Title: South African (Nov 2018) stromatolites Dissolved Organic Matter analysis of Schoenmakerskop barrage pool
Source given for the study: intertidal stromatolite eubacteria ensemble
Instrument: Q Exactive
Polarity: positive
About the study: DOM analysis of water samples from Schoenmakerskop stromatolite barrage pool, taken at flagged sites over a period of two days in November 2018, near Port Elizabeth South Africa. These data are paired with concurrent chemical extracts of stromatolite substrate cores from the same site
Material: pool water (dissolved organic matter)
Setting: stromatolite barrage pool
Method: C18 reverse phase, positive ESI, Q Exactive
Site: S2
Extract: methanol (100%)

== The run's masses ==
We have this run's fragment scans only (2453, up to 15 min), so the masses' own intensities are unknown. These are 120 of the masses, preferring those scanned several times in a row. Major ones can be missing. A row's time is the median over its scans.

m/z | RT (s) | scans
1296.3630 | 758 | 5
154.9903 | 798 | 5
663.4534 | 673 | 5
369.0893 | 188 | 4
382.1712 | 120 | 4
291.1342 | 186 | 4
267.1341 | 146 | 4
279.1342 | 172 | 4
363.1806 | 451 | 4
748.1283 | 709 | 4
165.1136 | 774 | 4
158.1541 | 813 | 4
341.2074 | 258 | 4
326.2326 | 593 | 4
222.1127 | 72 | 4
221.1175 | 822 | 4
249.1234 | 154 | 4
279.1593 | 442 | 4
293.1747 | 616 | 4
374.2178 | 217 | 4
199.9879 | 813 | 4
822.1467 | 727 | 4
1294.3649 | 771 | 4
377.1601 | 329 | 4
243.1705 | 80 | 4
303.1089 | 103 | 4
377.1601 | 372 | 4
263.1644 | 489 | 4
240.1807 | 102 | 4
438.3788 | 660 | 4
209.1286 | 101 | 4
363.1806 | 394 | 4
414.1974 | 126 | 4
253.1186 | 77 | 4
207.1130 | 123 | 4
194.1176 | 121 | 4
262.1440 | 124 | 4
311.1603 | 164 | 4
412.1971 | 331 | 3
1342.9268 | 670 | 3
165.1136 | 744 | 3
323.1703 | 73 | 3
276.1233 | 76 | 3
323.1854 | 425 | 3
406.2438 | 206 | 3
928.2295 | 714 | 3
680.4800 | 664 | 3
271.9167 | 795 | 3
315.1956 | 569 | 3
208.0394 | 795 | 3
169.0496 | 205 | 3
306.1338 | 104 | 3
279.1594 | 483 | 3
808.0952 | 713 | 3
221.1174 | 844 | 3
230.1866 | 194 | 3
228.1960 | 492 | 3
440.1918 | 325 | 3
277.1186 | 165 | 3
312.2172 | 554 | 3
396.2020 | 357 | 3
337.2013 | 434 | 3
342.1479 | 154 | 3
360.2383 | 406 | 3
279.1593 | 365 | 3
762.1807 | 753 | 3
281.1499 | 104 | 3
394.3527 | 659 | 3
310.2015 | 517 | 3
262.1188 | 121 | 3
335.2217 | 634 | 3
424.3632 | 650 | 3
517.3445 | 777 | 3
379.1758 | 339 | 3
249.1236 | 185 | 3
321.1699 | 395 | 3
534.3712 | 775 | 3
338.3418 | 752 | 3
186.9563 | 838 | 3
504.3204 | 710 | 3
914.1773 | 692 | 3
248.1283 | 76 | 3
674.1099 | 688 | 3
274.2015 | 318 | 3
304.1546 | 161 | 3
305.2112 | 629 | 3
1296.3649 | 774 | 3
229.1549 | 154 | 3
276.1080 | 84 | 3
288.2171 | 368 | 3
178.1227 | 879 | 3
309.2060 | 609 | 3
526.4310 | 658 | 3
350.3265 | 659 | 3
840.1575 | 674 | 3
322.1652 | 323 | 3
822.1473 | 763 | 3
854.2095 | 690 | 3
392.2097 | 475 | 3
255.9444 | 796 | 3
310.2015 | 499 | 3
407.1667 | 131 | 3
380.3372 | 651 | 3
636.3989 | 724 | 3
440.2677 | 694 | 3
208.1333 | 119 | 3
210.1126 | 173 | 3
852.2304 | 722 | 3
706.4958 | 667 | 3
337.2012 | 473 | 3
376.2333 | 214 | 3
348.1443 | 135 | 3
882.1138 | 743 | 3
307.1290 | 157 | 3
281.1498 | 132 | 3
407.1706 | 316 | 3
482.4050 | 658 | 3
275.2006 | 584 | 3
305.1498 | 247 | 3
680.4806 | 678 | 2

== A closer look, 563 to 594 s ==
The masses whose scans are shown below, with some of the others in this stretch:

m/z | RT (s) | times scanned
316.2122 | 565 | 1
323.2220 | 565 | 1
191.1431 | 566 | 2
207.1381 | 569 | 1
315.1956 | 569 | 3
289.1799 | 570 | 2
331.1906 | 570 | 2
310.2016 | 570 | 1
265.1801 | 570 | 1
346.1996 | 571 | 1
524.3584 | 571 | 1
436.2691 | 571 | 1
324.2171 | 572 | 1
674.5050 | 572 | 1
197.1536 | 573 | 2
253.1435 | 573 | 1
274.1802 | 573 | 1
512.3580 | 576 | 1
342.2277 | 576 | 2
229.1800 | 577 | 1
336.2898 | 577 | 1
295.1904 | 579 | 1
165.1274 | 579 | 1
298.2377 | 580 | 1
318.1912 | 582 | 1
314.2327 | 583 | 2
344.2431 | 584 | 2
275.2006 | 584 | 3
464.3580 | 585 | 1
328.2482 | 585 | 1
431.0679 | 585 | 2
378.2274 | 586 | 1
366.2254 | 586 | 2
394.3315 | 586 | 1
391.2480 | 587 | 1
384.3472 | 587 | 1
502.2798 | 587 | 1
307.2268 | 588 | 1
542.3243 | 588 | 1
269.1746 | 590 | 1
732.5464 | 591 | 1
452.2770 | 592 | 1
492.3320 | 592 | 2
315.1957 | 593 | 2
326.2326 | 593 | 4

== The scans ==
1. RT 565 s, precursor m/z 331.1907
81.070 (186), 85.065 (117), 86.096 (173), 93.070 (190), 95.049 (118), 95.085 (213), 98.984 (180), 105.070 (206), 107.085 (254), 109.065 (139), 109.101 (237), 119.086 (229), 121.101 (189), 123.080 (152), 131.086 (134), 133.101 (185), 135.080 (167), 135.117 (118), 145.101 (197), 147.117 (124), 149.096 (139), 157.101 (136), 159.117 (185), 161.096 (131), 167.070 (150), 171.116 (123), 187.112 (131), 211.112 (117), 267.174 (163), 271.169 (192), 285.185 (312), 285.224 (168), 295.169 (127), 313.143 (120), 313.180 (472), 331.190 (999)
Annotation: Losses from the precursor: H2O to 313.180, CH2O2 to 285.185, C2H4O2 to 271.169, CH2O2 + H2O to 267.174. Small ions: 171.116 C13H15+, 167.070 C9H11O3+, 159.117 C12H15+, 157.101 C12H13+, 149.096 C10H13O+, 147.117 C11H15+, 145.101 C11H13+, 135.117 C10H15+, 135.080 C9H11O+, 133.101 C10H13+, 131.086 C10H11+, 123.080 C8H11O+, 119.086 C9H11+, 109.101 C8H13+, 109.065 C7H9O+, 107.085 C8H11+, 105.070 C8H9+, 95.085 C7H11+, 95.049 C6H7O+, 93.070 C7H9+, 86.096 C5H12N+, 85.065 C5H9O+, 81.070 C6H9+. Often a marker: 86.096 (leucine or isoleucine immonium); isomers are possible. No formula scored well. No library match.

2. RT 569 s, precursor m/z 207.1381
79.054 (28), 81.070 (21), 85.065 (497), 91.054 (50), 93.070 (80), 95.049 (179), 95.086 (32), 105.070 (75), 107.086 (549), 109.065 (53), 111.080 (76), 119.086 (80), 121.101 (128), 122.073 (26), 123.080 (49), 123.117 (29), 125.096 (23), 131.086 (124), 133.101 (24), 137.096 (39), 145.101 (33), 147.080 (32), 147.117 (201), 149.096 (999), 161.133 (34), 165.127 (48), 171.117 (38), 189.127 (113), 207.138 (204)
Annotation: The ion is C13H19O2+.
Annotated peaks: 207.138 = precursor; 189.127 = C13H17O+ (loss of H2O); 165.127 = C11H17O+ (loss of C2H2O); 149.096 = C10H13O+ (loss of C3H6O); 147.117 = C11H15+ (loss of C2H4O2); 131.086 = C10H11+ (loss of C3H8O2); 123.080 = C8H11O+ (loss of C5H8O); 119.086 = C9H11+ (loss of C4H8O2); 111.080 = C7H11O+ (loss of C6H8O); 109.065 = C7H9O+ (loss of C6H10O); 107.086 = C8H11+ (loss of C5H8O2); 105.070 = C8H9+ (loss of C5H10O2); 95.049 = C6H7O+ (loss of C7H12O); 93.070 = C7H9+ (loss of C6H10O2); 91.054 = C7H7+ (loss of C6H12O2); 85.065 = C5H9O+ (loss of C8H10O)

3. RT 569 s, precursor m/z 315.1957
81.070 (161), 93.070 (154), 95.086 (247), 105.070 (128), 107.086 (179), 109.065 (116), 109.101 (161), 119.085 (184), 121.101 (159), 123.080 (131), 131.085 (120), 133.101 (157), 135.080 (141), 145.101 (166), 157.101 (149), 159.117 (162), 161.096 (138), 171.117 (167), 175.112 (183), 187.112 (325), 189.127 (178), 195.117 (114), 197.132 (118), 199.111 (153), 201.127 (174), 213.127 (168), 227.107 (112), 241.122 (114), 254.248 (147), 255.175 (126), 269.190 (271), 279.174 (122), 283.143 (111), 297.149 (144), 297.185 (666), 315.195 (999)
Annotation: Tentatively CC(C)c1ccc2c(c1)C(=O)CC1C(C)(C(=O)O)CCCC21C or a related isomer (C20H26O3, [M+H]+).
Annotated peaks: 315.195 = precursor; 297.185 = C20H25O2+ (loss of H2O); 279.174 = C20H23O+ (loss of 2 H2O); 269.190 = C19H25O+ (loss of CH2O2); 255.175 = C18H23O+ (loss of C2H4O2); 241.122 = C16H17O2+ (loss of C4H10O); 227.107 = C15H15O2+ (loss of C5H12O); 213.127 = C15H17O+ (loss of C5H10O2); 201.127 = C14H17O+ (loss of C6H10O2); 199.111 = C14H15O+ (loss of C6H12O2); 197.132 = C15H17+ (loss of C5H10O3); 195.117 = C15H15+ (loss of C5H12O3); 189.127 = C13H17O+ (loss of C7H10O2); 187.112 = C13H15O+ (loss of C7H12O2); 175.112 = C12H15O+ (loss of C8H12O2); 171.117 = C13H15+ (loss of C7H12O3); 161.096 = C11H13O+ (loss of C9H14O2); 159.117 = C12H15+ (loss of C8H12O3); 157.101 = C12H13+ (loss of C8H14O3); 145.101 = C11H13+ (loss of C9H14O3); 135.080 = C9H11O+ (loss of C11H16O2); 133.101 = C10H13+ (loss of C10H14O3); 131.085 = C10H11+ (loss of C10H16O3); 123.080 = C8H11O+ (loss of C12H16O2); 119.085 = C9H11+ (loss of C11H16O3); 109.101 = C8H13+; 109.065 = C7H9O+; 107.086 = C8H11+; 105.070 = C8H9+; 95.086 = C7H11+; 93.070 = C7H9+; 81.070 = C6H9+

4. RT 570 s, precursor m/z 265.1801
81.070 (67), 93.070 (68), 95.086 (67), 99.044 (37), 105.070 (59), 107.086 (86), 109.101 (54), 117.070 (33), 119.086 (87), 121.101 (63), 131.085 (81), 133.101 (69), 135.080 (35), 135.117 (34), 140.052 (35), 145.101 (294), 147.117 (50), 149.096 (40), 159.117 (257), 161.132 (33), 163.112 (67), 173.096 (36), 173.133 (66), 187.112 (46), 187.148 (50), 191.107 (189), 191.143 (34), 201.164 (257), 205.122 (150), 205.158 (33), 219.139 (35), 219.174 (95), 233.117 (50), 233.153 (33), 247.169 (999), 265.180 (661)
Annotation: The ion is C16H25O3+.
Annotated peaks: 265.180 = precursor; 247.169 = C16H23O2+ (loss of H2O); 219.174 = C15H23O+ (loss of CH2O2); 205.122 = C13H17O2+ (loss of C3H8O); 201.164 = C15H21+ (loss of CH2O2 + H2O); 191.107 = C12H15O2+ (loss of C4H10O); 187.148 = C14H19+ (loss of C2H6O3); 187.112 = C13H15O+; 173.133 = C13H17+ (loss of C3H8O3); 163.112 = C11H15O+ (loss of C5H10O2); 159.117 = C12H15+ (loss of C4H10O3); 147.117 = C11H15+ (loss of C5H10O3); 145.101 = C11H13+ (loss of C5H12O3); 133.101 = C10H13+ (loss of C6H12O3); 131.085 = C10H11+ (loss of C6H14O3); 119.086 = C9H11+ (loss of C7H14O3); 109.101 = C8H13+ (loss of C8H12O3); 107.086 = C8H11+ (loss of C8H14O3); 105.070 = C8H9+ (loss of C8H16O3); 95.086 = C7H11+ (loss of C9H14O3); 93.070 = C7H9+ (loss of C9H16O3); 81.070 = C6H9+ (loss of C10H16O3)

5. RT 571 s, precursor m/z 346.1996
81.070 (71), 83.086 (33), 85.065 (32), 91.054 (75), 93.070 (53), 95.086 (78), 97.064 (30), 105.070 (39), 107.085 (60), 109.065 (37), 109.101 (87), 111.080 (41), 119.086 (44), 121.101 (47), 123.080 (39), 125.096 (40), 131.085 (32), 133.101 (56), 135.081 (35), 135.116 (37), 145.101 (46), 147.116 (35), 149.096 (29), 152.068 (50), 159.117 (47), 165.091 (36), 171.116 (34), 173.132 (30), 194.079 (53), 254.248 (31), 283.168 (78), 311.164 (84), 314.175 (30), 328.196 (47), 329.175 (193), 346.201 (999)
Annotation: The ion is C18H29NNaO4+. This ion alone may not settle the call.
Annotated peaks: 346.201 = precursor; 194.079 = C8H13NNaO3+ (loss of C10H16O); 173.132 = C13H17+ (loss of C5H12NNaO4); 171.116 = C13H15+; 165.091 = C10H13O2+ (loss of C8H16NNaO2); 159.117 = C12H15+ (loss of C6H14NNaO4); 152.068 = C6H11NNaO2+ (loss of C12H18O2); 149.096 = C10H13O+ (loss of C8H16NNaO3); 147.116 = C11H15+ (loss of C7H14NNaO4); 145.101 = C11H13+; 135.116 = C10H15+; 135.081 = C9H11O+; 133.101 = C10H13+; 131.085 = C10H11+; 125.096 = C8H13O+; 123.080 = C8H11O+; 119.086 = C9H11+; 111.080 = C7H11O+; 109.101 = C8H13+; 109.065 = C7H9O+; 107.085 = C8H11+; 105.070 = C8H9+; 97.064 = C6H9O+; 95.086 = C7H11+; 93.070 = C7H9+; 91.054 = C7H7+; 85.065 = C5H9O+; 83.086 = C6H11+; 81.070 = C6H9+

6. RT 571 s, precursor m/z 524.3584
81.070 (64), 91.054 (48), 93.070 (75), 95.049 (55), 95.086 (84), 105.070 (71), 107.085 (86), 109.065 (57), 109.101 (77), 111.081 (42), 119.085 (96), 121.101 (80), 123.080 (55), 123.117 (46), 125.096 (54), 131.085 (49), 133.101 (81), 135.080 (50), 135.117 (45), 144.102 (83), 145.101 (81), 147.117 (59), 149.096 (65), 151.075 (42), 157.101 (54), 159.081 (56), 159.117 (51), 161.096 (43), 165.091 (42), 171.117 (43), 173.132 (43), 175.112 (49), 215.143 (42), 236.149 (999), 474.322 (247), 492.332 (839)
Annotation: Ion formula probably C29H50NO7+.
Annotated peaks: 492.332 = C28H46NO6+ (loss of CH4O); 474.322 = C28H44NO5+; 236.149 = C10H22NO5+; 215.143 = C15H19O+; 175.112 = C12H15O+; 173.132 = C13H17+; 171.117 = C13H15+; 165.091 = C10H13O2+; 161.096 = C11H13O+; 159.117 = C12H15+; 159.081 = C11H11O+; 157.101 = C12H13+; 151.075 = C9H11O2+; 149.096 = C10H13O+; 147.117 = C11H15+; 145.101 = C11H13+; 144.102 = C7H14NO2+; 135.117 = C10H15+; 135.080 = C9H11O+; 133.101 = C10H13+; 131.085 = C10H11+; 125.096 = C8H13O+; 123.117 = C9H15+; 123.080 = C8H11O+; 119.085 = C9H11+; 111.081 = C7H11O+; 109.101 = C8H13+; 109.065 = C7H9O+; 107.085 = C8H11+; 105.070 = C8H9+; 95.086 = C7H11+; 95.049 = C6H7O+; 93.070 = C7H9+; 91.054 = C7H7+; 81.070 = C6H9+

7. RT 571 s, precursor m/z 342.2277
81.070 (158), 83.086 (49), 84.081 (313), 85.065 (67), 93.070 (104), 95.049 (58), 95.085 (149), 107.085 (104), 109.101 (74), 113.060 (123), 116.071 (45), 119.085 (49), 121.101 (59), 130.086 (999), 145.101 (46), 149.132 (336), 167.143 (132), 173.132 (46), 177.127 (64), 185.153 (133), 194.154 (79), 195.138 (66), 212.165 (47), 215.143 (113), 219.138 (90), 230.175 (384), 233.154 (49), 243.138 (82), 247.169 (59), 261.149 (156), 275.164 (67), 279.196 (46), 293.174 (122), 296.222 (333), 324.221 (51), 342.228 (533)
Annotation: C18H32NO5+; most likely C18H31NO5 as [M+H]+. No structure assigned.
Annotated peaks: 342.228 = precursor; 296.222 = C17H30NO3+ (loss of CH2O2); 293.174 = C17H25O4+; 279.196 = C17H27O3+ (loss of CH5NO2); 275.164 = C17H23O3+; 261.149 = C16H21O3+; 247.169 = C16H23O2+; 243.138 = C16H19O2+; 233.154 = C15H21O2+; 230.175 = C12H24NO3+ (loss of C6H8O2); 215.143 = C15H19O+; 212.165 = C12H22NO2+ (loss of C6H10O3); 195.138 = C12H19O2+ (loss of C6H13NO3); 194.154 = C12H20NO+ (loss of C6H12O4); 185.153 = C11H21O2+ (loss of C7H11NO3); 177.127 = C12H17O+ (loss of C6H15NO4); 173.132 = C13H17+; 167.143 = C11H19O+ (loss of C7H13NO4); 149.132 = C11H17+ (loss of C7H15NO5); 145.101 = C11H13+; 130.086 = C6H12NO2+; 119.085 = C9H11+; 116.071 = C5H10NO2+; 113.060 = C6H9O2+; 109.101 = C8H13+; 107.085 = C8H11+; 95.085 = C7H11+; 95.049 = C6H7O+; 93.070 = C7H9+; 85.065 = C5H9O+; 84.081 = C5H10N+; 83.086 = C6H11+; 81.070 = C6H9+

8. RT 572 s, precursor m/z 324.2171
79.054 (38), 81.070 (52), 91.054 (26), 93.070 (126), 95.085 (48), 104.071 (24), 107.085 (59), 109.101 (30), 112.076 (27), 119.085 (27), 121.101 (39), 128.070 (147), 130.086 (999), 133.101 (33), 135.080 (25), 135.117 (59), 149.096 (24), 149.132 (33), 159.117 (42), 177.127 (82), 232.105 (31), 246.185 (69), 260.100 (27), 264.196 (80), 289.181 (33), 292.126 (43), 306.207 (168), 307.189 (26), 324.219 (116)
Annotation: Elutes with scan 7, and the two masses fit one molecule, C18H31NO5, as [M+H]+ there and [M+H-H2O]+ here. The ion is then C18H30NO4+.
Annotated peaks: 324.219 = precursor; 306.207 = C18H28NO3+ (loss of H2O); 264.196 = C16H26NO2+ (loss of C2H4O2); 246.185 = C16H24NO+ (loss of C2H6O3); 177.127 = C12H17O+ (loss of C6H13NO3); 159.117 = C12H15+ (loss of C6H15NO4); 135.117 = C10H15+ (loss of C8H15NO4); 130.086 = C6H12NO2+ (loss of C12H18O2); 128.070 = C6H10NO2+ (loss of C12H20O2); 107.085 = C8H11+; 95.085 = C7H11+; 93.070 = C7H9+; 81.070 = C6H9+

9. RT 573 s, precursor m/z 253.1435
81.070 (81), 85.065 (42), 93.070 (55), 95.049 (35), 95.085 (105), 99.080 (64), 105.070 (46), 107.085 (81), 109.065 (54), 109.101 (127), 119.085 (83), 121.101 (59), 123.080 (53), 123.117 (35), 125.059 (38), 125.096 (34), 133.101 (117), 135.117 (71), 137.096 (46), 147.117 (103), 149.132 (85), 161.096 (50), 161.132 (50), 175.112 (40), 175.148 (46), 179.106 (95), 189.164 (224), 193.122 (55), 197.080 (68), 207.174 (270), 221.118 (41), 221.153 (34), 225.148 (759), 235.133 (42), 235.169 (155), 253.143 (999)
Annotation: The ion is C14H21O4+.
Annotated peaks: 253.143 = precursor; 235.133 = C14H19O3+ (loss of H2O); 225.148 = C13H21O3+ (loss of CO); 221.118 = C13H17O3+ (loss of CH4O); 197.080 = C10H13O4+ (loss of C4H8); 193.122 = C12H17O2+ (loss of C2H4O2); 179.106 = C11H15O2+ (loss of C3H6O2); 175.148 = C13H19+ (loss of CH2O4); 175.112 = C12H15O+ (loss of C2H6O3); 161.132 = C12H17+ (loss of C2H4O4); 161.096 = C11H13O+ (loss of C3H8O3); 149.132 = C11H17+ (loss of C3H4O4); 147.117 = C11H15+ (loss of C3H6O4); 137.096 = C9H13O+ (loss of C5H8O3); 135.117 = C10H15+ (loss of C4H6O4); 133.101 = C10H13+ (loss of C4H8O4); 125.096 = C8H13O+ (loss of C6H8O3); 125.059 = C7H9O2+ (loss of C7H12O2); 123.117 = C9H15+ (loss of C5H6O4); 123.080 = C8H11O+ (loss of C6H10O3); 119.085 = C9H11+ (loss of C5H10O4); 109.101 = C8H13+ (loss of C6H8O4); 109.065 = C7H9O+ (loss of C7H12O3); 107.085 = C8H11+ (loss of C6H10O4); 105.070 = C8H9+ (loss of C6H12O4); 99.080 = C6H11O+ (loss of C8H10O3); 95.085 = C7H11+ (loss of C7H10O4); 95.049 = C6H7O+ (loss of C8H14O3); 93.070 = C7H9+ (loss of C7H12O4); 85.065 = C5H9O+ (loss of C9H12O3); 81.070 = C6H9+ (loss of C8H12O4)

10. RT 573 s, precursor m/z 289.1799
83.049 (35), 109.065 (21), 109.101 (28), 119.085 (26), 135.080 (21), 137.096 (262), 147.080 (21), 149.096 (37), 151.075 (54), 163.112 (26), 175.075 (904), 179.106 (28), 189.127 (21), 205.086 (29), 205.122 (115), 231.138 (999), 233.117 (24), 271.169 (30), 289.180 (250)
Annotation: The ion is C18H25O3+.
Annotated peaks: 289.180 = precursor; 231.138 = C15H19O2+ (loss of C3H6O); 205.122 = C13H17O2+ (loss of C5H8O); 175.075 = C11H11O2+ (loss of C7H14O); 151.075 = C9H11O2+ (loss of C9H14O); 137.096 = C9H13O+ (loss of C9H12O2)

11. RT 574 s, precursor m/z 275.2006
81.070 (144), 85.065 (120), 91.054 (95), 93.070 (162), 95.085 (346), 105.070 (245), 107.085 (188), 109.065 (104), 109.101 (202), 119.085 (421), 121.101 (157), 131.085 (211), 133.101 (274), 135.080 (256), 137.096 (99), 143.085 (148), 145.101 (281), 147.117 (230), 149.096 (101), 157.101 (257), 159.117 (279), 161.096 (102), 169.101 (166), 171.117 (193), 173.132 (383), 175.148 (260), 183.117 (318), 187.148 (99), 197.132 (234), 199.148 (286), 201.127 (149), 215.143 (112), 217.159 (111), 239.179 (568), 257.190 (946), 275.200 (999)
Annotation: The ion is C18H27O2+.
Annotated peaks: 275.200 = precursor; 257.190 = C18H25O+ (loss of H2O); 239.179 = C18H23+ (loss of 2 H2O); 217.159 = C15H21O+ (loss of C3H6O); 215.143 = C15H19O+ (loss of C3H8O); 201.127 = C14H17O+ (loss of C4H10O); 199.148 = C15H19+ (loss of C3H8O2); 197.132 = C15H17+; 187.148 = C14H19+ (loss of C4H8O2); 175.148 = C13H19+ (loss of C5H8O2); 173.132 = C13H17+ (loss of C5H10O2); 171.117 = C13H15+ (loss of C5H12O2); 161.096 = C11H13O+ (loss of C7H14O); 159.117 = C12H15+ (loss of C6H12O2); 157.101 = C12H13+ (loss of C6H14O2); 149.096 = C10H13O+ (loss of C8H14O); 147.117 = C11H15+ (loss of C7H12O2); 145.101 = C11H13+ (loss of C7H14O2); 143.085 = C11H11+ (loss of C7H16O2); 137.096 = C9H13O+ (loss of C9H14O); 135.080 = C9H11O+ (loss of C9H16O); 133.101 = C10H13+ (loss of C8H14O2); 131.085 = C10H11+ (loss of C8H16O2); 119.085 = C9H11+ (loss of C9H16O2); 109.101 = C8H13+ (loss of C10H14O2); 109.065 = C7H9O+ (loss of C11H18O); 107.085 = C8H11+ (loss of C10H16O2); 105.070 = C8H9+ (loss of C10H18O2); 95.085 = C7H11+ (loss of C11H16O2); 93.070 = C7H9+ (loss of C11H18O2); 91.054 = C7H7+ (loss of C11H20O2); 85.065 = C5H9O+ (loss of C13H18O); 81.070 = C6H9+ (loss of C12H18O2)

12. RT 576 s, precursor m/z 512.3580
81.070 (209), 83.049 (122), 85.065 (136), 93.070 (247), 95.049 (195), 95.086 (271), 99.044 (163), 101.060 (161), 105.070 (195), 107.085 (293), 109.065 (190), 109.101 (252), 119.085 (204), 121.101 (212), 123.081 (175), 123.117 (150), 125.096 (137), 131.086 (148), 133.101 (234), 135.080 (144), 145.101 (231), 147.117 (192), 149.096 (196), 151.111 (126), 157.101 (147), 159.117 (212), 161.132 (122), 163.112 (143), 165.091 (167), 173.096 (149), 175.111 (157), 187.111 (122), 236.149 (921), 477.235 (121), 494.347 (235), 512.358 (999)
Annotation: Ion formula probably C28H50NO7+.
Annotated peaks: 512.358 = precursor; 494.347 = C28H48NO6+ (loss of H2O); 236.149 = C10H22NO5+; 187.111 = C13H15O+; 175.111 = C12H15O+; 173.096 = C12H13O+; 165.091 = C10H13O2+; 163.112 = C11H15O+; 161.132 = C12H17+; 159.117 = C12H15+; 157.101 = C12H13+; 151.111 = C10H15O+; 149.096 = C10H13O+; 147.117 = C11H15+; 145.101 = C11H13+; 135.080 = C9H11O+; 133.101 = C10H13+; 131.086 = C10H11+; 125.096 = C8H13O+; 123.117 = C9H15+; 123.081 = C8H11O+; 119.085 = C9H11+; 109.101 = C8H13+; 109.065 = C7H9O+; 107.085 = C8H11+; 105.070 = C8H9+; 101.060 = C5H9O2+; 99.044 = C5H7O2+; 95.086 = C7H11+; 95.049 = C6H7O+; 93.070 = C7H9+; 85.065 = C5H9O+; 83.049 = C5H7O+; 81.070 = C6H9+

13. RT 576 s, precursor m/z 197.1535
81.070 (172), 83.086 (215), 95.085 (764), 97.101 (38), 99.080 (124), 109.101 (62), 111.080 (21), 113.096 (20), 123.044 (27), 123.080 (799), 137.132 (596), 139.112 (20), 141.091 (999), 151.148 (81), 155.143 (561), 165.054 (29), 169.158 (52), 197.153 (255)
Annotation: The ion is C12H21O2+.
Annotated peaks: 197.153 = precursor; 169.158 = C11H21O+ (loss of CO); 155.143 = C10H19O+ (loss of C2H2O); 151.148 = C11H19+ (loss of CH2O2); 141.091 = C8H13O2+ (loss of C4H8); 137.132 = C10H17+ (loss of C2H4O2); 123.080 = C8H11O+ (loss of C4H10O); 109.101 = C8H13+ (loss of C4H8O2); 99.080 = C6H11O+ (loss of C6H10O); 95.085 = C7H11+ (loss of C5H10O2); 83.086 = C6H11+ (loss of C6H10O2); 81.070 = C6H9+ (loss of C6H12O2)

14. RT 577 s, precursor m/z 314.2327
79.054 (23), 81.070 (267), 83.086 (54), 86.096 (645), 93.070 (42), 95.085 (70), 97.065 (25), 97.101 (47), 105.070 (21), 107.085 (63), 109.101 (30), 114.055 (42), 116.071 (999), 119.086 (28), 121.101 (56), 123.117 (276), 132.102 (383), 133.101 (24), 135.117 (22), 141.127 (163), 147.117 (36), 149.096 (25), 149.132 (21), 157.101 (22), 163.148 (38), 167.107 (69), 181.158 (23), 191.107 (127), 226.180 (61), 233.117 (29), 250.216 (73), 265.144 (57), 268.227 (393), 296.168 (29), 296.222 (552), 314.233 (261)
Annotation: The ion is C17H32NO4+.
Annotated peaks: 314.233 = precursor; 296.222 = C17H30NO3+ (loss of H2O); 268.227 = C16H30NO2+ (loss of CH2O2); 250.216 = C16H28NO+ (loss of CH2O2 + H2O); 226.180 = C13H24NO2+ (loss of C4H8O2); 167.107 = C10H15O2+ (loss of C7H17NO2); 141.127 = C9H17O+ (loss of C8H15NO3); 132.102 = C6H14NO2+ (loss of C11H18O2); 123.117 = C9H15+ (loss of C8H17NO4); 116.071 = C5H10NO2+ (loss of C12H22O2); 114.055 = C5H8NO2+; 107.085 = C8H11+; 97.101 = C7H13+; 95.085 = C7H11+; 93.070 = C7H9+; 86.096 = C5H12N+; 83.086 = C6H11+; 81.070 = C6H9+

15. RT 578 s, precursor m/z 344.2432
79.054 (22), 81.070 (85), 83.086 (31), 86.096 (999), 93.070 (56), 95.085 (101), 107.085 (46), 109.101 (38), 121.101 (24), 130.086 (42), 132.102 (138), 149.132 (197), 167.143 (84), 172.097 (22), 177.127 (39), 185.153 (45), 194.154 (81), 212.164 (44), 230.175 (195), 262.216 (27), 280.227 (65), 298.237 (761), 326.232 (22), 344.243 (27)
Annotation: C18H34NO5+; most likely C18H33NO5 as [M+H]+. No structure assigned.
Annotated peaks: 344.243 = precursor; 298.237 = C17H32NO3+ (loss of CH2O2); 280.227 = C17H30NO2+ (loss of CH2O2 + H2O); 230.175 = C12H24NO3+ (loss of C6H10O2); 212.164 = C12H22NO2+ (loss of C6H12O3); 194.154 = C12H20NO+ (loss of C6H14O4); 185.153 = C11H21O2+ (loss of C7H13NO3); 167.143 = C11H19O+ (loss of C7H15NO4); 149.132 = C11H17+ (loss of C7H17NO5); 132.102 = C6H14NO2+; 130.086 = C6H12NO2+; 107.085 = C8H11+; 95.085 = C7H11+; 93.070 = C7H9+; 86.096 = C5H12N+; 81.070 = C6H9+

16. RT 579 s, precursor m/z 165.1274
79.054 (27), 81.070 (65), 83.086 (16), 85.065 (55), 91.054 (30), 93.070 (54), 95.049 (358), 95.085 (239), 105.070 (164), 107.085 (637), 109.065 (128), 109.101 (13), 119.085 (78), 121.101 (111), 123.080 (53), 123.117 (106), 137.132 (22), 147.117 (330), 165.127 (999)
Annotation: The ion is C11H17O+.
Annotated peaks: 165.127 = precursor; 147.117 = C11H15+ (loss of H2O); 123.117 = C9H15+ (loss of C2H2O); 123.080 = C8H11O+ (loss of C3H6); 119.085 = C9H11+ (loss of C2H6O); 109.065 = C7H9O+ (loss of C4H8); 107.085 = C8H11+ (loss of C3H6O); 105.070 = C8H9+ (loss of C3H8O); 95.085 = C7H11+ (loss of C4H6O); 95.049 = C6H7O+ (loss of C5H10); 93.070 = C7H9+ (loss of C4H8O); 91.054 = C7H7+ (loss of C4H10O); 85.065 = C5H9O+ (loss of C6H8); 81.070 = C6H9+ (loss of C5H8O); 79.054 = C6H7+ (loss of C5H10O)

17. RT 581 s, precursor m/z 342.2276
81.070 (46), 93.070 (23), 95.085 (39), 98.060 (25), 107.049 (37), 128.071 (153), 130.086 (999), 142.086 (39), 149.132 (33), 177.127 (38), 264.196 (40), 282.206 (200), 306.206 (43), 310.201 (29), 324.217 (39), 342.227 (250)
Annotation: The ion is C18H32NO5+.
Annotated peaks: 342.227 = precursor; 306.206 = C18H28NO3+ (loss of 2 H2O); 282.206 = C16H28NO3+ (loss of C2H4O2); 130.086 = C6H12NO2+; 128.071 = C6H10NO2+; 81.070 = C6H9+

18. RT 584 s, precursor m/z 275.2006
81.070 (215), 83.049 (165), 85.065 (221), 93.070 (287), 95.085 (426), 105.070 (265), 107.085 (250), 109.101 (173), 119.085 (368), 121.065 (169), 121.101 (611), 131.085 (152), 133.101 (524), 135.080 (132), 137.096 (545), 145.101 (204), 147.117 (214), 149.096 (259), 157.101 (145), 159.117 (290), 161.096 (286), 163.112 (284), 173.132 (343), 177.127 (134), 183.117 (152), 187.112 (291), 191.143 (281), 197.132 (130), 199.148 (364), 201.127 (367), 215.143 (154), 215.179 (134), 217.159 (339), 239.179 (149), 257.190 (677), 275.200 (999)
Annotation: The ion is C18H27O2+.
Annotated peaks: 275.200 = precursor; 257.190 = C18H25O+ (loss of H2O); 239.179 = C18H23+ (loss of 2 H2O); 217.159 = C15H21O+ (loss of C3H6O); 215.179 = C16H23+ (loss of C2H4O2); 215.143 = C15H19O+ (loss of C3H8O); 201.127 = C14H17O+ (loss of C4H10O); 199.148 = C15H19+ (loss of C3H8O2); 197.132 = C15H17+; 191.143 = C13H19O+ (loss of C5H8O); 187.112 = C13H15O+ (loss of C5H12O); 177.127 = C12H17O+ (loss of C6H10O); 173.132 = C13H17+ (loss of C5H10O2); 163.112 = C11H15O+ (loss of C7H12O); 161.096 = C11H13O+ (loss of C7H14O); 159.117 = C12H15+ (loss of C6H12O2); 157.101 = C12H13+ (loss of C6H14O2); 149.096 = C10H13O+ (loss of C8H14O); 147.117 = C11H15+ (loss of C7H12O2); 145.101 = C11H13+ (loss of C7H14O2); 137.096 = C9H13O+ (loss of C9H14O); 135.080 = C9H11O+ (loss of C9H16O); 133.101 = C10H13+ (loss of C8H14O2); 131.085 = C10H11+ (loss of C8H16O2); 121.065 = C8H9O+ (loss of C10H18O); 119.085 = C9H11+ (loss of C9H16O2); 109.101 = C8H13+ (loss of C10H14O2); 107.085 = C8H11+ (loss of C10H16O2); 105.070 = C8H9+ (loss of C10H18O2); 95.085 = C7H11+ (loss of C11H16O2); 93.070 = C7H9+ (loss of C11H18O2); 85.065 = C5H9O+ (loss of C13H18O); 83.049 = C5H7O+ (loss of C13H20O); 81.070 = C6H9+ (loss of C12H18O2)

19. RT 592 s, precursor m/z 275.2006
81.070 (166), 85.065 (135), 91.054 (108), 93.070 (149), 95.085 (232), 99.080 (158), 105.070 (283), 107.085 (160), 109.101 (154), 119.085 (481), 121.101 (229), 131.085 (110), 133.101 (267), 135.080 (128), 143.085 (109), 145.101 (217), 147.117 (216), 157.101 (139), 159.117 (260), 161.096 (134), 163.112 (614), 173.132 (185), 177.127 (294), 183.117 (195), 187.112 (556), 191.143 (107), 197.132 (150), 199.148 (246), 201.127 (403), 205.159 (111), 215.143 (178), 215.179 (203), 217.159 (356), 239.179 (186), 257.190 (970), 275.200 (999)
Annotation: The ion is C18H27O2+.
Annotated peaks: 275.200 = precursor; 257.190 = C18H25O+ (loss of H2O); 239.179 = C18H23+ (loss of 2 H2O); 217.159 = C15H21O+ (loss of C3H6O); 215.179 = C16H23+ (loss of C2H4O2); 215.143 = C15H19O+ (loss of C3H8O); 205.159 = C14H21O+ (loss of C4H6O); 201.127 = C14H17O+ (loss of C4H10O); 199.148 = C15H19+ (loss of C3H8O2); 197.132 = C15H17+; 191.143 = C13H19O+ (loss of C5H8O); 187.112 = C13H15O+ (loss of C5H12O); 177.127 = C12H17O+ (loss of C6H10O); 173.132 = C13H17+ (loss of C5H10O2); 163.112 = C11H15O+ (loss of C7H12O); 161.096 = C11H13O+ (loss of C7H14O); 159.117 = C12H15+ (loss of C6H12O2); 157.101 = C12H13+ (loss of C6H14O2); 147.117 = C11H15+ (loss of C7H12O2); 145.101 = C11H13+ (loss of C7H14O2); 143.085 = C11H11+ (loss of C7H16O2); 135.080 = C9H11O+ (loss of C9H16O); 133.101 = C10H13+ (loss of C8H14O2); 131.085 = C10H11+ (loss of C8H16O2); 119.085 = C9H11+ (loss of C9H16O2); 109.101 = C8H13+ (loss of C10H14O2); 107.085 = C8H11+ (loss of C10H16O2); 105.070 = C8H9+ (loss of C10H18O2); 99.080 = C6H11O+ (loss of C12H16O); 95.085 = C7H11+ (loss of C11H16O2); 93.070 = C7H9+ (loss of C11H18O2); 91.054 = C7H7+ (loss of C11H20O2); 85.065 = C5H9O+ (loss of C13H18O); 81.070 = C6H9+ (loss of C12H18O2)

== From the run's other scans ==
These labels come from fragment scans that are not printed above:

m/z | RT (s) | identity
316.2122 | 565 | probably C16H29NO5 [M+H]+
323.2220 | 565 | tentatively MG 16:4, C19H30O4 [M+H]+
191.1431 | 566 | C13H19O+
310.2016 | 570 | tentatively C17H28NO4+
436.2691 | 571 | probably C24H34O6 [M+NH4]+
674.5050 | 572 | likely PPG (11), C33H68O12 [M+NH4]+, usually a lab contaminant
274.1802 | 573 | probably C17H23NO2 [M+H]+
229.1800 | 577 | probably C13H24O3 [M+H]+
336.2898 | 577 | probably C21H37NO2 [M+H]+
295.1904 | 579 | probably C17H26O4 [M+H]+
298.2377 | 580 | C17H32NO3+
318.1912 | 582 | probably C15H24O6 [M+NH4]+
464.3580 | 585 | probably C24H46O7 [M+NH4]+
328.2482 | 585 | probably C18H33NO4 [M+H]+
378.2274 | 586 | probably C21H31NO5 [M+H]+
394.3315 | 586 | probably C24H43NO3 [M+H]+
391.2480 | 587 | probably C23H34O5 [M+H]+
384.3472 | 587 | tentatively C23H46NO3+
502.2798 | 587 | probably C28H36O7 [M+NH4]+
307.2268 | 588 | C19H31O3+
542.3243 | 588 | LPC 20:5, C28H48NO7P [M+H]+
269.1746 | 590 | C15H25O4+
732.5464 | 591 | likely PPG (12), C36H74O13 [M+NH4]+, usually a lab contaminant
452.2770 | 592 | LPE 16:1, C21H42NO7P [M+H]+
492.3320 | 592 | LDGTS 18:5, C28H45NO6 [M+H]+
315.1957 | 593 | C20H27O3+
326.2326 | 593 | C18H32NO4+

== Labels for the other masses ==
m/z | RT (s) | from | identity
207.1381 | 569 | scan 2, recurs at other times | C13H19O2+ (perhaps background, or a peak's tail)
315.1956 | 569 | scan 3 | tentatively CC(C)c1ccc2c(c1)C(=O)CC1C(C)(C(=O)O)CCCC21C or an isomer, C20H26O3 [M+H]+
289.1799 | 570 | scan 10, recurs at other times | C18H25O3+ (perhaps background, or a peak's tail)
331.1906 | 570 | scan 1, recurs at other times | unassigned (perhaps background, or a peak's tail)
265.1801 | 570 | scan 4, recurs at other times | C16H25O3+ (perhaps background, or a peak's tail)
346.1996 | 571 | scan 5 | probably C18H29NNaO4+
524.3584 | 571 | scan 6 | tentatively C29H50NO7+
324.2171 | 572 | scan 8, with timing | probably [M+H-H2O]+ of the molecule that gives 342.2277 (C18H31NO5)
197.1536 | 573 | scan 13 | C12H21O2+
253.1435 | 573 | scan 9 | C14H21O4+
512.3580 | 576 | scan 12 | tentatively C28H50NO7+
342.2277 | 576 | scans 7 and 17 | probably C18H31NO5 [M+H]+
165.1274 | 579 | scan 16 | C11H17O+
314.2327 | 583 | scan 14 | C17H32NO4+
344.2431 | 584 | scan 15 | probably C18H33NO5 [M+H]+
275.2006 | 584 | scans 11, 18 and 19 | C18H27O2+
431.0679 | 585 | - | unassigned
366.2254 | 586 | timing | probably [M+Na]+ of the molecule that gives 344.2431 (C18H33NO5)

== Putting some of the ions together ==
- At 576 s, 2 masses probably come from one molecule, C18H31NO5: 342.2277 [M+H]+ and 324.2171 [M+H-H2O]+.
- At 584 s, 2 masses probably come from one molecule, C18H33NO5: 344.2431 [M+H]+ and 366.2254 [M+Na]+.